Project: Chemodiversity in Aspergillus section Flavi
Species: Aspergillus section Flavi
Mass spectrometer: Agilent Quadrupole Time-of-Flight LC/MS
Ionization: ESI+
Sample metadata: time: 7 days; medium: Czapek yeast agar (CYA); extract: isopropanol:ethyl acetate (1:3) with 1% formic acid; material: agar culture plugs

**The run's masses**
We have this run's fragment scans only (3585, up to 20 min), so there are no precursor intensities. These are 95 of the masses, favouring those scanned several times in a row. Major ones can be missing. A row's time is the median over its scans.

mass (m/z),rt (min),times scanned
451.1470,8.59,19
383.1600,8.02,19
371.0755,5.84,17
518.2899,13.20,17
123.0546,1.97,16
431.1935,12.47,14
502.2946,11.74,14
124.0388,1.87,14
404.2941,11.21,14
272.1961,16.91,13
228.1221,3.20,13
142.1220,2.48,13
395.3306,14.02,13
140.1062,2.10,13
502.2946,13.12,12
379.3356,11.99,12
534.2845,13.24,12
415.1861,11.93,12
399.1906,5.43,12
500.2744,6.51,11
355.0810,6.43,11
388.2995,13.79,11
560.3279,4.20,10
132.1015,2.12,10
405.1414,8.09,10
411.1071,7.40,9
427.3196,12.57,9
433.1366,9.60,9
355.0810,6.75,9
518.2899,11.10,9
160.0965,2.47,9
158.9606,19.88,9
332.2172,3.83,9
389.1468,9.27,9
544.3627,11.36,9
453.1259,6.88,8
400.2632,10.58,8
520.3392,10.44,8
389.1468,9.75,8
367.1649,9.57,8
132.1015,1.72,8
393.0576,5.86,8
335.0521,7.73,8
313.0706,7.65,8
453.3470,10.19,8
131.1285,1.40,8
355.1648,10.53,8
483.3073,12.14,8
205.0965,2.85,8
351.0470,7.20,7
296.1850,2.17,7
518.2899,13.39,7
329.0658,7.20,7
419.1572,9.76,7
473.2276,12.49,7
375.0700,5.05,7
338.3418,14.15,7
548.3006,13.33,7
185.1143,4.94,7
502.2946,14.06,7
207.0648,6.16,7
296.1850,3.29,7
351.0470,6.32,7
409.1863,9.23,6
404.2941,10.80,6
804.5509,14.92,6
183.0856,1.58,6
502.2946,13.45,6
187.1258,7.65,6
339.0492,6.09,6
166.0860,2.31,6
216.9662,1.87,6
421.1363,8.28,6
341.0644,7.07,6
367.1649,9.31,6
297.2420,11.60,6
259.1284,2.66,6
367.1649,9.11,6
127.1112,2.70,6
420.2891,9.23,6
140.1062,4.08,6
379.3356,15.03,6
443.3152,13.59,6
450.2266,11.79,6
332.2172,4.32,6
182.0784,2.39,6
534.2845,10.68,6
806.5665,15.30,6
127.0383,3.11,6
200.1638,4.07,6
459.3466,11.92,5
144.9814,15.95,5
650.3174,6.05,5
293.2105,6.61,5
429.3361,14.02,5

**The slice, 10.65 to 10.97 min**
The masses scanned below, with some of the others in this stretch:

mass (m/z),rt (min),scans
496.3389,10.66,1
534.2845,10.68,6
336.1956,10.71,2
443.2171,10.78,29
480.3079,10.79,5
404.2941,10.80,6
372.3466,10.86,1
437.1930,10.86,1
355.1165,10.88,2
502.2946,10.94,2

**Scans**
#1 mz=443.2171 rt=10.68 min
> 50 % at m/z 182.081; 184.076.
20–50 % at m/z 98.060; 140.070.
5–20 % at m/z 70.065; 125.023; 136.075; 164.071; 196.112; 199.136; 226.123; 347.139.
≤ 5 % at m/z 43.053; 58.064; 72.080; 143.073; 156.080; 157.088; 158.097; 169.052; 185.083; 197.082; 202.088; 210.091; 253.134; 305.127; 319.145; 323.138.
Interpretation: Low-mass fragments fit 70.065 C4H8N+. Ranked ion formulas (unconfirmed): C24H31N2O6+, score 0.45. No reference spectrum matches.

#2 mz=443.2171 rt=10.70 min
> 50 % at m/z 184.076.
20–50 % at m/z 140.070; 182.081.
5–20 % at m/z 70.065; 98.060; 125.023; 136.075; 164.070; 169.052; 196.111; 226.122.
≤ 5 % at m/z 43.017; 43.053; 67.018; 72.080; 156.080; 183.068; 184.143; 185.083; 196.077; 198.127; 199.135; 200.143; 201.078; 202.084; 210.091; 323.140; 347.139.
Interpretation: Low-mass fragments fit 70.065 C4H8N+. Ranked ion formulas (unconfirmed): C24H31N2O6+, score 0.43. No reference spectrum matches.

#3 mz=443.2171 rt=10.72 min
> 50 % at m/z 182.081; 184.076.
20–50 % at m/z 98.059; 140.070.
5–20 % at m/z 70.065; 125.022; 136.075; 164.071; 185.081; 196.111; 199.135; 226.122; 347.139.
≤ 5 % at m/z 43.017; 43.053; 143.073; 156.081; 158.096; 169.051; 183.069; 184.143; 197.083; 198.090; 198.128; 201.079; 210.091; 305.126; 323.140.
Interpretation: Low-mass fragments fit 70.065 C4H8N+. Ranked ion formulas (unconfirmed): C24H31N2O6+, score 0.47. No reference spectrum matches.

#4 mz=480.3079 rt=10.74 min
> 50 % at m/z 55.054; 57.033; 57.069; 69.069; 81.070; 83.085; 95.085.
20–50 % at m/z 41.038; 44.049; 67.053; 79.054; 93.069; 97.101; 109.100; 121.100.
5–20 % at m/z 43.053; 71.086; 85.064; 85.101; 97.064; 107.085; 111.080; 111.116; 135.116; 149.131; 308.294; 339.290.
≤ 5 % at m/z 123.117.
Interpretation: Probably LPE 18:1, C23H46NO7P, as [M+H]+.
Fragment ions:
- 339.290 C21H39O3+
- 308.294 C20H38NO+
- 149.131 C11H17+
- 135.116 C10H15+
- 123.117 C9H15+
- 121.100 C9H13+
- 111.116 C8H15+
- 111.080 C7H11O+
- 109.100 C8H13+
- 107.085 C8H11+
- 97.101 C7H13+
- 97.064 C6H9O+
- 95.085 C7H11+
- 93.069 C7H9+
- 85.101 C6H13+
- 85.064 C5H9O+
- 83.085 C6H11+
- 81.070 C6H9+
- 79.054 C6H7+
- 71.086 C5H11+
- 69.069 C5H9+
- 67.053 C5H7+
- 57.069 C4H9+
- 57.033 C3H5O+
- 55.054 C4H7+
- 44.049 C2H6N+
- 43.053 C3H7+
- 41.038 C3H5+

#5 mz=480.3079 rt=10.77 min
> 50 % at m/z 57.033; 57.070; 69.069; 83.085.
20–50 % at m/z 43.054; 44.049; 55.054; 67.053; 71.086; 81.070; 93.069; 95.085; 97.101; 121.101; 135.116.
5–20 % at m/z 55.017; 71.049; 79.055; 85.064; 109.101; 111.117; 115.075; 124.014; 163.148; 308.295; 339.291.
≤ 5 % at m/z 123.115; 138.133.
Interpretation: Probably LPE 18:1, C23H46NO7P, as [M+H]+.
Fragment ions:
- 308.295 C20H38NO+
- 163.148 C12H19+
- 135.116 C10H15+
- 121.101 C9H13+
- 115.075 C6H11O2+
- 111.117 C8H15+
- 109.101 C8H13+
- 97.101 C7H13+
- 95.085 C7H11+
- 93.069 C7H9+
- 85.064 C5H9O+
- 83.085 C6H11+
- 81.070 C6H9+
- 79.055 C6H7+
- 71.086 C5H11+
- 71.049 C4H7O+
- 69.069 C5H9+
- 67.053 C5H7+
- 57.070 C4H9+
- 57.033 C3H5O+
- 55.054 C4H7+
- 55.017 C3H3O+
- 44.049 C2H6N+
- 43.054 C3H7+

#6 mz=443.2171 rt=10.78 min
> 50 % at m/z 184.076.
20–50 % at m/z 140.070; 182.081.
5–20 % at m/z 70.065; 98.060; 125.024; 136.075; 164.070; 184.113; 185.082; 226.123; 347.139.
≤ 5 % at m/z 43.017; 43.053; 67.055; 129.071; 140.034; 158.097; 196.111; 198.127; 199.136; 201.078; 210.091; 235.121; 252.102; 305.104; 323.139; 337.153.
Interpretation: Low-mass fragments fit 125.024 C6H5O3+, 70.065 C4H8N+. Formula: undetermined. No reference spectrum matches.

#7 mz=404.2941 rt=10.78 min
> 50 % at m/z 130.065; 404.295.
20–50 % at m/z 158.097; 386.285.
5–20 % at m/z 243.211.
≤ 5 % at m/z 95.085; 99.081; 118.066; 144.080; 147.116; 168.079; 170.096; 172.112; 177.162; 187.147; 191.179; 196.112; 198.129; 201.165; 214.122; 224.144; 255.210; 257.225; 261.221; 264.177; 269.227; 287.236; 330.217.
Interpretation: Likely formula C28H37NO ([M+H]+, ion C28H38NO+).
Fragment ions:
- 404.295 C28H38NO+ (precursor)
- 386.285 C28H36N+
- 287.236 C20H31O+
- 269.227 C20H29+
- 261.221 C18H29O+
- 243.211 C18H27+
- 170.096 C12H12N+
- 130.065 C9H8N+

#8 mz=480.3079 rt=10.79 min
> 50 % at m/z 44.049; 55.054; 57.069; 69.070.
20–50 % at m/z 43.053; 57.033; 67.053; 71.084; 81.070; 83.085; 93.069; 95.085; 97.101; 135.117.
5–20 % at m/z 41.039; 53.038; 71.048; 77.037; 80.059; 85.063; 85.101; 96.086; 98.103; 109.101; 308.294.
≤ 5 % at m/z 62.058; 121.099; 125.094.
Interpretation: Probably LPE 18:1, C23H46NO7P, as [M+H]+.
Fragment ions:
- 308.294 C20H38NO+
- 135.117 C10H15+
- 109.101 C8H13+
- 97.101 C7H13+
- 95.085 C7H11+
- 93.069 C7H9+
- 85.101 C6H13+
- 83.085 C6H11+
- 81.070 C6H9+
- 77.037 C6H5+
- 71.084 C5H11+
- 71.048 C4H7O+
- 69.070 C5H9+
- 67.053 C5H7+
- 57.069 C4H9+
- 57.033 C3H5O+
- 55.054 C4H7+
- 53.038 C4H5+
- 44.049 C2H6N+
- 43.053 C3H7+
- 41.039 C3H5+

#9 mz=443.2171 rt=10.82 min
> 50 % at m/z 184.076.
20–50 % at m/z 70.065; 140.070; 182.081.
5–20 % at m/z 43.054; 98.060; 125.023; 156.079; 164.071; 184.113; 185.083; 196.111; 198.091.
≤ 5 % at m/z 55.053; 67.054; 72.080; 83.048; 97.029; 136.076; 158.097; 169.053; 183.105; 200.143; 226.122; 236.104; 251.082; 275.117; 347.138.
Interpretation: Low-mass fragments fit 125.023 C6H5O3+, 70.065 C4H8N+, 43.054 C3H7+. Ranked ion formulas (unconfirmed): C24H31N2O6+, score 0.36. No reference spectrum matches.

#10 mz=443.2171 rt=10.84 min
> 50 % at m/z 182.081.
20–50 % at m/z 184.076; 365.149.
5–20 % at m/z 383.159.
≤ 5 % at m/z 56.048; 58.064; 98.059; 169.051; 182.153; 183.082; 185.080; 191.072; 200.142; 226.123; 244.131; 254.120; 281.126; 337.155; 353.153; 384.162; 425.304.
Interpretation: Ranked ion formulas (unconfirmed): C24H31N2O6+, score 0.47. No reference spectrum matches.

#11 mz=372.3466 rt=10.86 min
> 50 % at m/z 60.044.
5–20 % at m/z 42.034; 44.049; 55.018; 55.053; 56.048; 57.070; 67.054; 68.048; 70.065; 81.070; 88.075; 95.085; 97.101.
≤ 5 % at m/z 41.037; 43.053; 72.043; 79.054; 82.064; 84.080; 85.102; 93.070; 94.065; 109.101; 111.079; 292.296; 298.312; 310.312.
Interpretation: Likely formula C22H45NO3 ([M+H]+, ion C22H46NO3+).
Fragment ions:
- 97.101 C7H13+
- 95.085 C7H11+
- 94.065 C6H8N+
- 93.070 C7H9+
- 88.075 C4H10NO+
- 85.102 C6H13+
- 84.080 C5H10N+
- 81.070 C6H9+
- 70.065 C4H8N+
- 68.048 C4H6N+
- 67.054 C5H7+
- 60.044 C2H6NO+
- 57.070 C4H9+
- 56.048 C3H6N+
- 55.018 C3H3O+
- 44.049 C2H6N+
- 43.053 C3H7+
- 42.034 C2H4N+

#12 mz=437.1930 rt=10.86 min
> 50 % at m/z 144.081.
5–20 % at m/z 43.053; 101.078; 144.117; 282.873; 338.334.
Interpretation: Low-mass fragments fit 144.081 C10H10N+, 43.053 C3H7+. Formula: undetermined. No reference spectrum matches.

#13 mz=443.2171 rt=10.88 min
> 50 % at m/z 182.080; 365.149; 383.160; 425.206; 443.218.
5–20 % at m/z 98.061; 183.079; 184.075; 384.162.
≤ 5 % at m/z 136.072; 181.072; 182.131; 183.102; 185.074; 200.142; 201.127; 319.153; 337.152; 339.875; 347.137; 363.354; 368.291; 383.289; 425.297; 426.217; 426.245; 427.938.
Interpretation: The ion is C24H31N2O6+.
Fragment ions:
- 443.218 C24H31N2O6+ (precursor)
- 425.206 C24H29N2O5+
- 383.160 C21H23N2O5+
- 365.149 C21H21N2O4+
- 184.075 C12H10NO+
- 183.079 C13H11O+
- 182.080 C9H12NO3+
- 98.061 C5H8NO+

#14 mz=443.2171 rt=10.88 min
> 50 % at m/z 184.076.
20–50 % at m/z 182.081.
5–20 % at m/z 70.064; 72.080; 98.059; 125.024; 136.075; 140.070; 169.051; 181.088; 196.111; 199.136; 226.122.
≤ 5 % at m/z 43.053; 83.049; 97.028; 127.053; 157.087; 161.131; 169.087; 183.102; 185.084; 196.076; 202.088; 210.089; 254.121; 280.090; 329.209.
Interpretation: Ranked ion formulas (unconfirmed): C24H31N2O6+, score 0.50. If right, neutral C24H30N2O6, [M+H]+. If C24H31N2O6+: fragment formulas: 226.122 C15H16NO+, 210.089 C14H12NO+, 196.111 C14H14N+, 196.076 C13H10NO+, 184.076 C12H10NO+, 183.102 C10H15O3+, 182.081 C9H12NO3+, 140.070 C7H10NO2+, 136.075 C8H10NO+, 125.024 C6H5O3+, 98.059 C5H8NO+, 83.049 C5H7O+, 72.080 C4H10N+, 70.064 C4H8N+. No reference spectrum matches.

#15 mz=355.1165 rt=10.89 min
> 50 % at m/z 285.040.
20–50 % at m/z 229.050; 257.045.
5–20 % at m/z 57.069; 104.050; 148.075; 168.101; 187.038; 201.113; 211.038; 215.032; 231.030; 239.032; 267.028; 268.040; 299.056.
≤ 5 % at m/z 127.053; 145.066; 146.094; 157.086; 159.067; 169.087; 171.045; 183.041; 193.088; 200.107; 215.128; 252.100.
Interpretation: Likely formula C20H18O6 ([M+H]+, ion C20H19O6+).
Fragment ions:
- 299.056 C16H11O6+
- 285.040 C15H9O6+
- 257.045 C14H9O5+
- 231.030 C12H7O5+
- 229.050 C13H9O4+
- 215.032 C12H7O4+
- 211.038 C13H7O3+
- 187.038 C11H7O3+
- 57.069 C4H9+

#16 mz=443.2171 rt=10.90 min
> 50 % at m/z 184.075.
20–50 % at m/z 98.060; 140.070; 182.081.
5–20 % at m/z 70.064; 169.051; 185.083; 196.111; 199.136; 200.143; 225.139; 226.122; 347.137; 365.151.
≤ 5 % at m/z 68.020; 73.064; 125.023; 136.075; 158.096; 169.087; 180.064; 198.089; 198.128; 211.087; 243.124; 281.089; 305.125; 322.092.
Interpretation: Low-mass fragments fit 98.060 C5H8NO+, 70.064 C4H8N+. Ranked ion formulas (unconfirmed): C24H31N2O6+, score 0.45. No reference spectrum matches.

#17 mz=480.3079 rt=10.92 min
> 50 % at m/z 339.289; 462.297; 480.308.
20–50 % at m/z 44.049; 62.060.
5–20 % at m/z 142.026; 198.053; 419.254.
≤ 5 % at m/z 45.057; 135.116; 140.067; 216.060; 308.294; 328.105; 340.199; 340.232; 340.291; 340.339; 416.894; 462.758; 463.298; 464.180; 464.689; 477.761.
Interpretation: lysophosphatidylethanolamine; LPE 18:1; C23H46NO7P; [M+H]+.
Fragment ions:
- 480.308 C23H47NO7P+ (precursor)
- 462.297 C23H45NO6P+
- 419.254 C21H40O6P+
- 339.289 C21H39O3+
- 308.294 C20H38NO+
- 142.026 C2H9NO4P+
- 135.116 C10H15+
- 62.060 C2H8NO+
- 44.049 C2H6N+

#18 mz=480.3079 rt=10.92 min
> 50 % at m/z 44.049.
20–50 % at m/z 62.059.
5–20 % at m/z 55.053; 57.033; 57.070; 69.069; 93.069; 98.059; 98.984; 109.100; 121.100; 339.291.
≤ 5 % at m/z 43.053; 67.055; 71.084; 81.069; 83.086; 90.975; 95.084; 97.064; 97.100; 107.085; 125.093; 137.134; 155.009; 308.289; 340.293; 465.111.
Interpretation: A weak lead: LPE 18:1, C23H46NO7P, [M+H]+.
Fragment ions:
- 339.291 C21H39O3+
- 155.009 C3H8O5P+
- 121.100 C9H13+
- 109.100 C8H13+
- 98.984 H4O4P+
- 98.059 C5H8NO+
- 93.069 C7H9+
- 83.086 C6H11+
- 69.069 C5H9+
- 67.055 C5H7+
- 62.059 C2H8NO+
- 57.070 C4H9+
- 57.033 C3H5O+
- 55.053 C4H7+
- 44.049 C2H6N+

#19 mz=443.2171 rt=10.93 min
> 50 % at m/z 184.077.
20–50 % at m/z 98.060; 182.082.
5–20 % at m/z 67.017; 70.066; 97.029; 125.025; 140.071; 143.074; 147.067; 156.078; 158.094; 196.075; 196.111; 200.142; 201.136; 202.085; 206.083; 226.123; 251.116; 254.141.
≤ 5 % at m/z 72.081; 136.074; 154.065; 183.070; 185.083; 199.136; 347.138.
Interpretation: Low-mass fragments fit 97.029 C5H5O2+, 70.066 C4H8N+. Formula: undetermined. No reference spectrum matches.

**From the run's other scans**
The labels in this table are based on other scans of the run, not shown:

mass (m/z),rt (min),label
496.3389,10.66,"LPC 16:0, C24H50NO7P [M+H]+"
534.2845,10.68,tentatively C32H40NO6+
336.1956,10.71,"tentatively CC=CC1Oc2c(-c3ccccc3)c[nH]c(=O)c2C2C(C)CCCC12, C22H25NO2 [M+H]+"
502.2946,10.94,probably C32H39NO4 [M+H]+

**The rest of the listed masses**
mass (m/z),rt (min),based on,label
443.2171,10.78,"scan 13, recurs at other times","C24H31N2O6+ (perhaps background, or a peak's tail)"
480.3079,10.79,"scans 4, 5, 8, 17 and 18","likely LPE 18:1, C23H46NO7P [M+H]+"
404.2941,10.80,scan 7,probably C28H37NO [M+H]+
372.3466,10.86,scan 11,probably C22H45NO3 [M+H]+
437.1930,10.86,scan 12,not assigned
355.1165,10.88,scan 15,probably C20H18O6 [M+H]+